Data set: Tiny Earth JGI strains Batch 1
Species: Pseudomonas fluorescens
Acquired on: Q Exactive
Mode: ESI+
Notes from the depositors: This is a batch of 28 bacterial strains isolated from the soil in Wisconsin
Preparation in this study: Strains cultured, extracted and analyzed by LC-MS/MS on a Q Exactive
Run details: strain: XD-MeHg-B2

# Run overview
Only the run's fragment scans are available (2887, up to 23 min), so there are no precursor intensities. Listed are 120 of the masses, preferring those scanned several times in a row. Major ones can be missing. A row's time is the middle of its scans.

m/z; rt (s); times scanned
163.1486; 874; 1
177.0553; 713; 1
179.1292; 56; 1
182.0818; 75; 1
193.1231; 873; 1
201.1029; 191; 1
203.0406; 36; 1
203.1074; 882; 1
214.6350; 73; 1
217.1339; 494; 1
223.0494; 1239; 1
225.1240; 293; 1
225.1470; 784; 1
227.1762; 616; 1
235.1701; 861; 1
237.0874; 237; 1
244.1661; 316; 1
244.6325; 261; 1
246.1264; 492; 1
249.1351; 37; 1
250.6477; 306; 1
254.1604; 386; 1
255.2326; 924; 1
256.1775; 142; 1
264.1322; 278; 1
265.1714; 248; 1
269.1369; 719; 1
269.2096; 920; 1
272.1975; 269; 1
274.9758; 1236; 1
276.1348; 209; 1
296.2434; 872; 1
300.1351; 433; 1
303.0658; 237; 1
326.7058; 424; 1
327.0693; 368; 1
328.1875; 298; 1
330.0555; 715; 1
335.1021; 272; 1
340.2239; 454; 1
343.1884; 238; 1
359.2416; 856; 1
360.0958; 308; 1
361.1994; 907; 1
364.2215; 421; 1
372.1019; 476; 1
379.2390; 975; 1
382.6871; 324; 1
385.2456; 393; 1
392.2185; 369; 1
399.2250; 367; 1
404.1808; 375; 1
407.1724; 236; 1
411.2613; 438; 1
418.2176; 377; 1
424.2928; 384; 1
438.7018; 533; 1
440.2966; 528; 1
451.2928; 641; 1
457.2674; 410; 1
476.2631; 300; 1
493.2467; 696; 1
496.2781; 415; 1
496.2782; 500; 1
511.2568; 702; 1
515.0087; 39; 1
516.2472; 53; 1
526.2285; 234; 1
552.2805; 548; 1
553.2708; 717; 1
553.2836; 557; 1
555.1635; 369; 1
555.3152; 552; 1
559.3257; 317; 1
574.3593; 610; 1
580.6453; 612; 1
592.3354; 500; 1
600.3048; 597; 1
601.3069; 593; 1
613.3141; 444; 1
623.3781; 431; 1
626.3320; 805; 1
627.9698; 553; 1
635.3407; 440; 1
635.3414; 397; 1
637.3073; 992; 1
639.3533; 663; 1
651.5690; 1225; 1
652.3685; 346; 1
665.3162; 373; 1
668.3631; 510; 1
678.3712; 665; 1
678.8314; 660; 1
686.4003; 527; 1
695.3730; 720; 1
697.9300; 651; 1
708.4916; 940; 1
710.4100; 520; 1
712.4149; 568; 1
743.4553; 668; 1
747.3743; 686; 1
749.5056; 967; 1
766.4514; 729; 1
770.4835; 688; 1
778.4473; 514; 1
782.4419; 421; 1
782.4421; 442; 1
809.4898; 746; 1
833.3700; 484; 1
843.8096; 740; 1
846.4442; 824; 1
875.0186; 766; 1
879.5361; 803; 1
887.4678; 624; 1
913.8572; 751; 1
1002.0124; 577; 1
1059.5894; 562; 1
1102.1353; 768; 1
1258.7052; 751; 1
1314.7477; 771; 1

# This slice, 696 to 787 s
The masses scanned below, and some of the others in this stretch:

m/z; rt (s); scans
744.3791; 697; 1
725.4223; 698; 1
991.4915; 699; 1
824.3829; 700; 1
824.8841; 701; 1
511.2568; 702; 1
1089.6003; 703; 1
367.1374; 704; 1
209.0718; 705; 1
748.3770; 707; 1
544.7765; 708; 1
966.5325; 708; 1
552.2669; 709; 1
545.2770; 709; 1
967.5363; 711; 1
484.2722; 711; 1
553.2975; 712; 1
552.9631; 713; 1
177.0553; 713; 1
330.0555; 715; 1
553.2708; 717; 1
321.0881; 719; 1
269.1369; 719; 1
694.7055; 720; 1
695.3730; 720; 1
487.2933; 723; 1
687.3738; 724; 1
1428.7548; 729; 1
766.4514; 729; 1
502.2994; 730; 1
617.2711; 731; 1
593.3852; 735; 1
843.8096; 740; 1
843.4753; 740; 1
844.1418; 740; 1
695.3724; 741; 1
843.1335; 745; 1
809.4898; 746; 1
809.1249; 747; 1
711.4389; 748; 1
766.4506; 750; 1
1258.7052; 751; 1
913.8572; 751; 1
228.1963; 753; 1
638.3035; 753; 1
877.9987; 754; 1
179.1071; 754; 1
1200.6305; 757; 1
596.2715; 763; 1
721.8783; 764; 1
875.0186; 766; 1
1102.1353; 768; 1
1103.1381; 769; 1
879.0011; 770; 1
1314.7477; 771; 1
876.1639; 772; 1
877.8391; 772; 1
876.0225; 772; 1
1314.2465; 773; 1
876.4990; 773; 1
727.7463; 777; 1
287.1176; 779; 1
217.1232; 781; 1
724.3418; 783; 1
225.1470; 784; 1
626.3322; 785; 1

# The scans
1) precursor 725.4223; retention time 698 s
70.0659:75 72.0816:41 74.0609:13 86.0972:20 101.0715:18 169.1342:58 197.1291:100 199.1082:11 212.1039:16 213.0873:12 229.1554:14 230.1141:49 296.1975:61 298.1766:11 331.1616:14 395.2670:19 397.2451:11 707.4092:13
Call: Ion C33H57N8O10+, likely [M+H]+ of C33H56N8O10; structure open.
Peaks:
  70.0659 C4H8N+
  72.0816 C4H10N+
  74.0609 C3H8NO+
  86.0972 C5H12N+
  101.0715 C4H9N2O+
  169.1342 C9H17N2O+
  197.1291 C10H17N2O2+
  199.1082 C9H15N2O3+
  212.1039 C9H14N3O3+
  213.0873 C9H13N2O4+
  229.1554 C11H21N2O3+
  230.1141 C9H16N3O4+
  296.1975 C15H26N3O3+
  298.1766 C14H24N3O4+
  707.4092 C33H55N8O9+ loss of H2O

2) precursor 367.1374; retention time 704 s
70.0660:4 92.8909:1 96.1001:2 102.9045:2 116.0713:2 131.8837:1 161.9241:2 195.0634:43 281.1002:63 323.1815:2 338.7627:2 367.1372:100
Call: The ion is C16H24NaO8+.
Peaks:
  195.0634 C8H12NaO4+ loss of C8H12O4
  281.1002 C12H18NaO6+ loss of C4H6O2
  367.1372 C16H24NaO8+ precursor

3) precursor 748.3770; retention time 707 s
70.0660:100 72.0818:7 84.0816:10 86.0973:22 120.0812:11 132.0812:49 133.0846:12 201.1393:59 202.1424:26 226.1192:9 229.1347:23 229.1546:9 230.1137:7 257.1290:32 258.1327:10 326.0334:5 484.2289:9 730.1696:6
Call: By mass alone: 132.0812 C9H10N+, 120.0812 C8H10N+. Formula: undetermined. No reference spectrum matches.

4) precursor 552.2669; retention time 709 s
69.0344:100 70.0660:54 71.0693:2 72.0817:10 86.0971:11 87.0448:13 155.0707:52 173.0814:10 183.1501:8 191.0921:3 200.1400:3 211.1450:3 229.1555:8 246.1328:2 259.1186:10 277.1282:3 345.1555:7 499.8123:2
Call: The ion is C24H42NO13+. Class: Carboxylic acids and derivatives.
Peaks:
  69.0344 C4H5O+
  87.0448 C4H7O2+
  155.0707 C8H11O3+
  173.0814 C8H13O4+
  259.1186 C12H19O6+
  345.1555 C16H25O8+

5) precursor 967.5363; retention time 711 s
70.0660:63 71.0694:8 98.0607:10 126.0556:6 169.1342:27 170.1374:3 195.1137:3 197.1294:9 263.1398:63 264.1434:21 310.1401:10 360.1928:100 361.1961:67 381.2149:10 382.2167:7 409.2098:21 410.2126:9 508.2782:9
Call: Best ion formula, uncertain: C48H72N9O12+. The selected precursor is its M+1 isotope peak.

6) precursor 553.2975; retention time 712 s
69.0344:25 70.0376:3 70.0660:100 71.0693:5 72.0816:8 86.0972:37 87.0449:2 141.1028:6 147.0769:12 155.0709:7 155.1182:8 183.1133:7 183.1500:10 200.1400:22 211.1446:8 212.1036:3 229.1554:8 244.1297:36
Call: By mass alone: 155.1182 C8H15N2O+, 155.0709 C8H11O3+, 147.0769 C5H11N2O3+, 141.1028 C7H13N2O+, 86.0972 C5H12N+. Often a marker: 86.0972 (leucine or isoleucine immonium); isomers are possible. Formula: undetermined. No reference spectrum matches.

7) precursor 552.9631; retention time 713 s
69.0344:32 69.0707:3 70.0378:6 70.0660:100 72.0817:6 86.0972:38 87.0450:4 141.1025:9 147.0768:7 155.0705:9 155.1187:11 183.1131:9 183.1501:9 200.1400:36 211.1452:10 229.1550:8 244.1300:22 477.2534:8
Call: By mass alone: 155.1187 C8H15N2O+, 155.0705 C8H11O3+, 147.0768 C5H11N2O3+, 141.1025 C7H13N2O+, 86.0972 C5H12N+. Often a marker: 86.0972 (leucine or isoleucine immonium); isomers are possible. Formula: undetermined. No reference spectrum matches.

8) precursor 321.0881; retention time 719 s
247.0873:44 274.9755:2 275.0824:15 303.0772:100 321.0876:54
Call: Ion C18H13N2O4+, likely [M+H]+ of C18H12N2O4; structure open.
Peaks:
  247.0873 C16H11N2O+ loss of C2H2O3
  275.0824 C17H11N2O2+ loss of CH2O2
  303.0772 C18H11N2O3+ loss of H2O
  321.0876 C18H13N2O4+ precursor

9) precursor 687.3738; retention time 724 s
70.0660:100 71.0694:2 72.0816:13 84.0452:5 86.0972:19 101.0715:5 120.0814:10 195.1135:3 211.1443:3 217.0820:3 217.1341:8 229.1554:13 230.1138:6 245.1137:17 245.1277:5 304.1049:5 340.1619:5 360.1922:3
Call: The ion is C34H51N6O9+.
Peaks:
  70.0660 C4H8N+
  72.0816 C4H10N+
  84.0452 C4H6NO+
  86.0972 C5H12N+
  101.0715 C4H9N2O+
  120.0814 C8H10N+
  217.1341 C13H17N2O+
  229.1554 C11H21N2O3+
  230.1138 C9H16N3O4+
  245.1137 C10H17N2O5+
  304.1049 C13H14N5O4+

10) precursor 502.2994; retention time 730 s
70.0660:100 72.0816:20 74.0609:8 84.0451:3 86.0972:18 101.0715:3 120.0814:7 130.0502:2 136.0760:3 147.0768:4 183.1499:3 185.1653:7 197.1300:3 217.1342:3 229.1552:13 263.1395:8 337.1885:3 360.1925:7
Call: By mass alone: 120.0814 C8H10N+, 86.0972 C5H12N+. Often a marker: 86.0972 (leucine or isoleucine immonium); isomers are possible. Formula: undetermined. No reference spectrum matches.

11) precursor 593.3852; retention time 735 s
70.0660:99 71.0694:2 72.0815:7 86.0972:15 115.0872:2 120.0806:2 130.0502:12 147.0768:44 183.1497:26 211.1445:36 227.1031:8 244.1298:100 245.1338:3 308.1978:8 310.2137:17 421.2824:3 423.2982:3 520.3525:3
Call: By mass alone: 147.0768 C5H11N2O3+, 130.0502 C5H8NO3+. Formula: undetermined. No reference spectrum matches.

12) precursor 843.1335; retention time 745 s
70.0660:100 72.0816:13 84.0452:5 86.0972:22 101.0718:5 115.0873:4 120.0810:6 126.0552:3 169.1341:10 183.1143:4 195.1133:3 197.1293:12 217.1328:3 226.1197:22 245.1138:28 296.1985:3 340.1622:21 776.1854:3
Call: By mass alone: 169.1341 C9H17N2O+, 120.0810 C8H10N+, 101.0718 C4H9N2O+, 86.0972 C5H12N+. Often a marker: 86.0972 (leucine or isoleucine immonium); isomers are possible. Formula: undetermined. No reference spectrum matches.

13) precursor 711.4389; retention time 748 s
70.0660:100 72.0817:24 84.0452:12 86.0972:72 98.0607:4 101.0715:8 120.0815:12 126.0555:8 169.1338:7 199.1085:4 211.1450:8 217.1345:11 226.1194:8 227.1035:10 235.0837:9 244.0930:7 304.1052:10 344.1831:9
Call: By mass alone: 169.1338 C9H17N2O+, 126.0555 C6H8NO2+, 120.0815 C8H10N+, 101.0715 C4H9N2O+, 86.0972 C5H12N+. Often a marker: 86.0972 (leucine or isoleucine immonium); isomers are possible. Formula: undetermined. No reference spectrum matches.

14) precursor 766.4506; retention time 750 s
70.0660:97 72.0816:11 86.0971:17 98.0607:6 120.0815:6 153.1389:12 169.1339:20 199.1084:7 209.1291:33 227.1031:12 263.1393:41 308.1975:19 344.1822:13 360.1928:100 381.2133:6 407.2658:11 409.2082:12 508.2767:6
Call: Ion C40H60N7O8+, likely [M+H]+ of C40H59N7O8; structure open.
Peaks:
  70.0660 C4H8N+
  72.0816 C4H10N+
  86.0971 C5H12N+
  98.0607 C5H8NO+
  120.0815 C8H10N+
  153.1389 C9H17N2+
  169.1339 C9H17N2O+
  199.1084 C9H15N2O3+
  209.1291 C11H17N2O2+
  227.1031 C10H15N2O4+
  263.1393 C14H19N2O3+
  308.1975 C16H26N3O3+
  344.1822 C15H26N3O6+
  360.1928 C19H26N3O4+
  409.2082 C17H27N7O5+•

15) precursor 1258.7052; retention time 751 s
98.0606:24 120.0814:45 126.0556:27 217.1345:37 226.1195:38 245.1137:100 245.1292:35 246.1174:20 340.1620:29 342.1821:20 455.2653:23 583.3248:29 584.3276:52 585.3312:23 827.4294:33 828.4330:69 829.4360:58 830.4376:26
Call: By mass alone: 126.0556 C6H8NO2+, 120.0814 C8H10N+, 98.0606 C5H8NO+. Often a marker: 120.0814 (phenylalanine immonium); isomers are possible. Formula: undetermined. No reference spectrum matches.

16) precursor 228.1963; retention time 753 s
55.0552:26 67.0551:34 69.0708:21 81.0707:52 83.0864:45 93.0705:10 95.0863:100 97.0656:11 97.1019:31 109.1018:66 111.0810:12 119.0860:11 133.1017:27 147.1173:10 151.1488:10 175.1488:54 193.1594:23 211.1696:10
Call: The ion is C13H26NO2+. Class: Fatty Acyls.
Peaks:
  55.0552 C4H7+ loss of C9H19NO2
  67.0551 C5H7+ loss of C8H19NO2
  69.0708 C5H9+ loss of C8H17NO2
  81.0707 C6H9+ loss of C7H17NO2
  83.0864 C6H11+ loss of C7H15NO2
  93.0705 C7H9+
  95.0863 C7H11+ loss of C6H15NO2
  97.0656 C6H9O+ loss of C7H17NO
  97.1019 C7H13+ loss of C6H13NO2
  109.1018 C8H13+ loss of C5H13NO2
  111.0810 C7H11O+ loss of C6H15NO
  119.0860 C9H11+
  133.1017 C10H13+
  147.1173 C11H15+
  151.1488 C11H19+ loss of C2H7NO2
  175.1488 C13H19+ loss of 2 H2O + NH3
  193.1594 C13H21O+ loss of H2O + NH3
  211.1696 C13H23O2+ loss of NH3

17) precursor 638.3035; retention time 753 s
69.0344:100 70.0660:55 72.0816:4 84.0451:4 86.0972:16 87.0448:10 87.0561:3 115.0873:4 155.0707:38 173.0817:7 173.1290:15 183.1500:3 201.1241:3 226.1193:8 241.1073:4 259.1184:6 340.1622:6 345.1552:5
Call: The ion is C28H48NO15+. Class: Carboxylic acids and derivatives. Another ion of the same compound would help confirm this.
Peaks:
  69.0344 C4H5O+
  87.0448 C4H7O2+
  155.0707 C8H11O3+
  173.0817 C8H13O4+
  259.1184 C12H19O6+
  340.1622 C13H26NO9+
  345.1552 C16H25O8+

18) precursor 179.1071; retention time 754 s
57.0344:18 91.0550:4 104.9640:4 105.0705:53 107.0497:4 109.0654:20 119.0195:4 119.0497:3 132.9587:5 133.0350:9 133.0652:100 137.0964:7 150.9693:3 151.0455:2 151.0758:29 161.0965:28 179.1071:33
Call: Ion C11H15O2+, likely [M+H]+ of C11H14O2; structure open.
Peaks:
  57.0344 C3H5O+ loss of C8H10O
  105.0705 C8H9+ loss of C3H6O2
  109.0654 C7H9O+ loss of C4H6O
  133.0652 C9H9O+ loss of C2H6O
  137.0964 C9H13O+ loss of C2H2O
  151.0758 C9H11O2+ loss of C2H4
  161.0965 C11H13O+ loss of H2O
  179.1071 C11H15O2+ precursor

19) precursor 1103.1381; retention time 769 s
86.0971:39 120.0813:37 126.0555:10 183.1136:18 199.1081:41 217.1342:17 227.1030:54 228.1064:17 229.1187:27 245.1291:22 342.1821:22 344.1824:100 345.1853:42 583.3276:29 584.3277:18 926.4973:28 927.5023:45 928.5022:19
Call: By mass alone: 126.0555 C6H8NO2+, 120.0813 C8H10N+, 86.0971 C5H12N+. Often a marker: 120.0813 (phenylalanine immonium), 86.0971 (leucine or isoleucine immonium); isomers are possible. Formula: undetermined. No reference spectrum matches.

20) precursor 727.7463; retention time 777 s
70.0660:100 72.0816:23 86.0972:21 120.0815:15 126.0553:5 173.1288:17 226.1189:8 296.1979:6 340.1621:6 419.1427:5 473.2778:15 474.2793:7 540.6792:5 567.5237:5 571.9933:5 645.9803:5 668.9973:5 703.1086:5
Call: By mass alone: 173.1288 C8H17N2O2+, 120.0815 C8H10N+, 86.0972 C5H12N+. Often a marker: 120.0815 (phenylalanine immonium), 86.0972 (leucine or isoleucine immonium); isomers are possible. Formula: undetermined. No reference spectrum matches.

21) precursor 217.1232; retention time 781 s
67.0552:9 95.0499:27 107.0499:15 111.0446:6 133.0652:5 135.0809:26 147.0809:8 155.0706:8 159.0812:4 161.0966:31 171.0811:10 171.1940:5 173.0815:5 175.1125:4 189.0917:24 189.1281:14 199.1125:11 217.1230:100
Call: The ion is C14H17O2+.
Peaks:
  67.0552 C5H7+ loss of C9H10O2
  95.0499 C6H7O+ loss of C8H10O
  107.0499 C7H7O+ loss of C7H10O
  111.0446 C6H7O2+ loss of C8H10
  133.0652 C9H9O+ loss of C5H8O
  135.0809 C9H11O+ loss of C5H6O
  147.0809 C10H11O+ loss of C4H6O
  159.0812 C11H11O+ loss of C3H6O
  161.0966 C11H13O+ loss of C3H4O
  171.0811 C12H11O+ loss of C2H6O
  175.1125 C12H15O+ loss of C2H2O
  189.0917 C12H13O2+ loss of C2H4
  189.1281 C13H17O+ loss of CO
  199.1125 C14H15O+ loss of H2O
  217.1230 C14H17O2+ precursor

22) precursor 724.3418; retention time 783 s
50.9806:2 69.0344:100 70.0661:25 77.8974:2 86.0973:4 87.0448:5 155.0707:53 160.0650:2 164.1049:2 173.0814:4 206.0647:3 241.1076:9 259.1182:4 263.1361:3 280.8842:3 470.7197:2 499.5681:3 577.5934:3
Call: The ion is C32H54NO17+. Class: Carboxylic acids and derivatives.
Peaks:
  69.0344 C4H5O+
  87.0448 C4H7O2+
  155.0707 C8H11O3+
  241.1076 C12H17O5+
  259.1182 C12H19O6+

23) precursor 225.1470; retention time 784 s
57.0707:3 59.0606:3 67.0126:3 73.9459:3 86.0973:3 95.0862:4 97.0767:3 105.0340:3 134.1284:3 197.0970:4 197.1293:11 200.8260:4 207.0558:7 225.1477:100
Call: By mass alone: 59.0606 C2H7N2+. Formula: undetermined. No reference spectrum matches.

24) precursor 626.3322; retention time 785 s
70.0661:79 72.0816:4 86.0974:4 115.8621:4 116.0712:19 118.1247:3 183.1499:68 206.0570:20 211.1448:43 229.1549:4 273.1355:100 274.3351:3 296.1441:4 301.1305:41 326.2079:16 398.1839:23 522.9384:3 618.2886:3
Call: Ion C31H44N7O7+, likely [M+H]+ of C31H43N7O7; structure open.
Peaks:
  70.0661 C4H8N+
  72.0816 C4H10N+
  116.0712 C5H10NO2+
  183.1499 C10H19N2O+
  206.0570 C9H8N3O3+
  211.1448 C11H19N2O2+
  229.1549 C11H21N2O3+
  273.1355 C14H17N4O2+
  301.1305 C15H17N4O3+
  326.2079 C16H28N3O4+
  398.1839 C20H24N5O4+

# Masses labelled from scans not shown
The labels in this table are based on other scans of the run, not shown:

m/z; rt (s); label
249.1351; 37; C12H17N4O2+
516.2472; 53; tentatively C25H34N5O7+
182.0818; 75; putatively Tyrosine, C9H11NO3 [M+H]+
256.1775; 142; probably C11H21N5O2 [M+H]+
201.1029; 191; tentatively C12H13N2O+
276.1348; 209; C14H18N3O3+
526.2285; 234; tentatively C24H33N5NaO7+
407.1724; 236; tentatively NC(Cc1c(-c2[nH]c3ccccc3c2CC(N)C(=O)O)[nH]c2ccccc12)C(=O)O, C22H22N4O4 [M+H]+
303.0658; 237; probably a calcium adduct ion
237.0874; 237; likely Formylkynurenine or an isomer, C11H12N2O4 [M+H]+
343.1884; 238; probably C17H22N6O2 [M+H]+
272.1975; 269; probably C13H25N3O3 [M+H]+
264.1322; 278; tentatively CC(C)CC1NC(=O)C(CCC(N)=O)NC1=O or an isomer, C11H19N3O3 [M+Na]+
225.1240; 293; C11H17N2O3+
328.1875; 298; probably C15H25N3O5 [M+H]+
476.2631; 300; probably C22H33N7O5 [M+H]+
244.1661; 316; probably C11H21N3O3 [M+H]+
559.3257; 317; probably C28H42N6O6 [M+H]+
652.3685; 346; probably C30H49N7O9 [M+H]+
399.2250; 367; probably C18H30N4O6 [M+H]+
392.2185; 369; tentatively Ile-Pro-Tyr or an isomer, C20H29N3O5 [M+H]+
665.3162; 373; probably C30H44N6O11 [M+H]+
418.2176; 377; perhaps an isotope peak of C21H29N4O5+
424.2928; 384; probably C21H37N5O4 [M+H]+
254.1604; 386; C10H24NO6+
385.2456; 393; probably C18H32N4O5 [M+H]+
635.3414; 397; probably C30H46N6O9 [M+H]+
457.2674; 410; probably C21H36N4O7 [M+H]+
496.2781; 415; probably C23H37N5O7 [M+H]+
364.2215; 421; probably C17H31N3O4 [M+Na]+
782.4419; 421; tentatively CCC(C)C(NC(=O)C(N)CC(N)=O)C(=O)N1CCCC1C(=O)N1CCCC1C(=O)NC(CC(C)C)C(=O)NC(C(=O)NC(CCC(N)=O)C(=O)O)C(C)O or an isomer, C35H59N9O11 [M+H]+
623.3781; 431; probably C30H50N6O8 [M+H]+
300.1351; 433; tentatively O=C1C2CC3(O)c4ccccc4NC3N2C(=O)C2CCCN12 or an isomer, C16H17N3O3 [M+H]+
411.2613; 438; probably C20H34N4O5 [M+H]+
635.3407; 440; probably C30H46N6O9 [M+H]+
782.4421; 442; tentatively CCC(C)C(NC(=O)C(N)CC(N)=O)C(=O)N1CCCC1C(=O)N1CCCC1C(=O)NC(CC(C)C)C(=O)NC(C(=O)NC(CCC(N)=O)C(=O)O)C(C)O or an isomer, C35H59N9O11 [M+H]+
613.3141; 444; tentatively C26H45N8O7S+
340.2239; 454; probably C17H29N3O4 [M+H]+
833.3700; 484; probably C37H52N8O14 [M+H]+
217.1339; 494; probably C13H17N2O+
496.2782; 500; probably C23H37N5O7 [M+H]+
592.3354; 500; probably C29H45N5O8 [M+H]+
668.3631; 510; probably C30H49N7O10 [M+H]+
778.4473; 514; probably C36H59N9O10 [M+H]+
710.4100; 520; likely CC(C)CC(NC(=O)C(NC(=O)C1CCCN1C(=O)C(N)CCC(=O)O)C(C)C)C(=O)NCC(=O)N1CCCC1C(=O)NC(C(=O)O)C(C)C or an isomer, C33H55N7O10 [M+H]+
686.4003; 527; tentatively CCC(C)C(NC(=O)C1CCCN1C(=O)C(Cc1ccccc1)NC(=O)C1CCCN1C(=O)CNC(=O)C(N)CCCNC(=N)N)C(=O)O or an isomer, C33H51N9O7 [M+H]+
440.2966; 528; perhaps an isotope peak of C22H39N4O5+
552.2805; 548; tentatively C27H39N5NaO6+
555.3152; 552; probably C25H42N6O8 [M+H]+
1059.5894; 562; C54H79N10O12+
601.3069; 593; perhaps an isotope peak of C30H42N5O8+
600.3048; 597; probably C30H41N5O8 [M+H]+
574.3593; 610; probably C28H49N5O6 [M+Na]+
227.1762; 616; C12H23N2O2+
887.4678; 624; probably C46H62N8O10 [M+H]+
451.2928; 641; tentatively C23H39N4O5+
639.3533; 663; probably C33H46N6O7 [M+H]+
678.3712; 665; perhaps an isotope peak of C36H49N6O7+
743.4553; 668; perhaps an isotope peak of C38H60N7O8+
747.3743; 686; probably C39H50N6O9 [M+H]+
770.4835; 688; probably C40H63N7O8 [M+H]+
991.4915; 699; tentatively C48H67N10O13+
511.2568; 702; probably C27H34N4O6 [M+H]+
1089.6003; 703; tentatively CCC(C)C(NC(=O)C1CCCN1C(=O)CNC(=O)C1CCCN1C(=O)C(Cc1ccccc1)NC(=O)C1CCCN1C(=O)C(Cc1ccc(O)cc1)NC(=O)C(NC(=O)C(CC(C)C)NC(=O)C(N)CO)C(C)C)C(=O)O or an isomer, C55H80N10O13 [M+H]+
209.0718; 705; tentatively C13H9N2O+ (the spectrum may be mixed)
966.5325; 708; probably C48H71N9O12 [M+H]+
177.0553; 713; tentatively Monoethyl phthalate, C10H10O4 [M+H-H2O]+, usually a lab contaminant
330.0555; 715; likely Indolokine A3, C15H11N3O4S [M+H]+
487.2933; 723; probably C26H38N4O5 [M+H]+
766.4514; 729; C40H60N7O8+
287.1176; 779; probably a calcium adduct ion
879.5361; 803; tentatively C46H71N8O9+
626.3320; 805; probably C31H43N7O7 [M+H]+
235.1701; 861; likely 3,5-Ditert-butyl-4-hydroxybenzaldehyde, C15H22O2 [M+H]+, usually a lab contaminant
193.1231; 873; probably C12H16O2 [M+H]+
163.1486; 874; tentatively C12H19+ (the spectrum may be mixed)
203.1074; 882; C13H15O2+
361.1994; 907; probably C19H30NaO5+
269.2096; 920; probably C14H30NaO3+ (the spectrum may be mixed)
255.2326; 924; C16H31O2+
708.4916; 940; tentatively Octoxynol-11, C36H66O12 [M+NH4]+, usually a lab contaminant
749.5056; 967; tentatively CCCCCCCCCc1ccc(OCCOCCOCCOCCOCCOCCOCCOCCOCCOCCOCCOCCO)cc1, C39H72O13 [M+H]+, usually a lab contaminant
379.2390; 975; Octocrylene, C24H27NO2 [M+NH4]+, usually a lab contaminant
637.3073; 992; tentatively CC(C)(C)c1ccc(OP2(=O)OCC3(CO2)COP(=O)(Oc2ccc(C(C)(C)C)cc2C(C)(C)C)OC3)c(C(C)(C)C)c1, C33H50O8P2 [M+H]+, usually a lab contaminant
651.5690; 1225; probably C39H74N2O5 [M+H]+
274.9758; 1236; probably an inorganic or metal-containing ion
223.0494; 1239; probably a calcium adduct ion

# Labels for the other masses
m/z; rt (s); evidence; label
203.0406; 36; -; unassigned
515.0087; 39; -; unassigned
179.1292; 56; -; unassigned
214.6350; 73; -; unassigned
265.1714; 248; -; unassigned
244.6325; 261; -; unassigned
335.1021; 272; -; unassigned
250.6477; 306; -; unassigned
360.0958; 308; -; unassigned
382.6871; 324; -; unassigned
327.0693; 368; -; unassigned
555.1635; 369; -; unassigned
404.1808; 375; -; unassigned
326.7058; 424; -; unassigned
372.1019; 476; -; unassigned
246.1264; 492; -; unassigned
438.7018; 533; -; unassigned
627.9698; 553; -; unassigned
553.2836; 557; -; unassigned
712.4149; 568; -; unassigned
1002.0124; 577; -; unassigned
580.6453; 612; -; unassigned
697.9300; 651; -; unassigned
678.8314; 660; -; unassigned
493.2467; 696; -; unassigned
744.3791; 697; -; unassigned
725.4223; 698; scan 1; probably C33H56N8O10 [M+H]+
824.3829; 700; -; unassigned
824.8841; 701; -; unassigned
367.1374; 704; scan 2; C16H24NaO8+
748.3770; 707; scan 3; unassigned
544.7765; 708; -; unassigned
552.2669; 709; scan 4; C24H42NO13+
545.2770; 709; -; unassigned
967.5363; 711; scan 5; perhaps an isotope peak of C48H72N9O12+
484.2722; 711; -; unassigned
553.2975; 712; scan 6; unassigned
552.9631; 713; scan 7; unassigned
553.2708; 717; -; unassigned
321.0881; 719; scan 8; probably C18H12N2O4 [M+H]+
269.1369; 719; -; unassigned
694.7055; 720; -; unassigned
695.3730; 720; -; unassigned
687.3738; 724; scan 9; C34H51N6O9+
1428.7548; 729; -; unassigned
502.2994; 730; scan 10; unassigned
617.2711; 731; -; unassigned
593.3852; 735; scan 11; unassigned
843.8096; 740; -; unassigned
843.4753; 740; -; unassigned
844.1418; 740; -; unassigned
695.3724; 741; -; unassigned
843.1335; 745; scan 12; unassigned
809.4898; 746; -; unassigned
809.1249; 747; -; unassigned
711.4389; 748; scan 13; unassigned
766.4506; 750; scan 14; probably C40H59N7O8 [M+H]+
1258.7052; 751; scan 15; unassigned
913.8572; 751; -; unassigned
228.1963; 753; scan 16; C13H26NO2+
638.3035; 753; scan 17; probably C28H48NO15+
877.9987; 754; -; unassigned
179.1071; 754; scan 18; probably C11H14O2 [M+H]+
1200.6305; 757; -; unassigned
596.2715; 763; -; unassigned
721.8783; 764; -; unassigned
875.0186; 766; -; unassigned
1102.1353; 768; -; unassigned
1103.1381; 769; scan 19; unassigned
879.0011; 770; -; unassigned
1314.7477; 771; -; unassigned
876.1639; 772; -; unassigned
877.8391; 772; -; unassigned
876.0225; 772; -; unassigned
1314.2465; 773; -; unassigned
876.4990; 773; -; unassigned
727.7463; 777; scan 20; unassigned
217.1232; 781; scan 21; C14H17O2+
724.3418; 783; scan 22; C32H54NO17+
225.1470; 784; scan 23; unassigned
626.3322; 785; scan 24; probably C31H43N7O7 [M+H]+
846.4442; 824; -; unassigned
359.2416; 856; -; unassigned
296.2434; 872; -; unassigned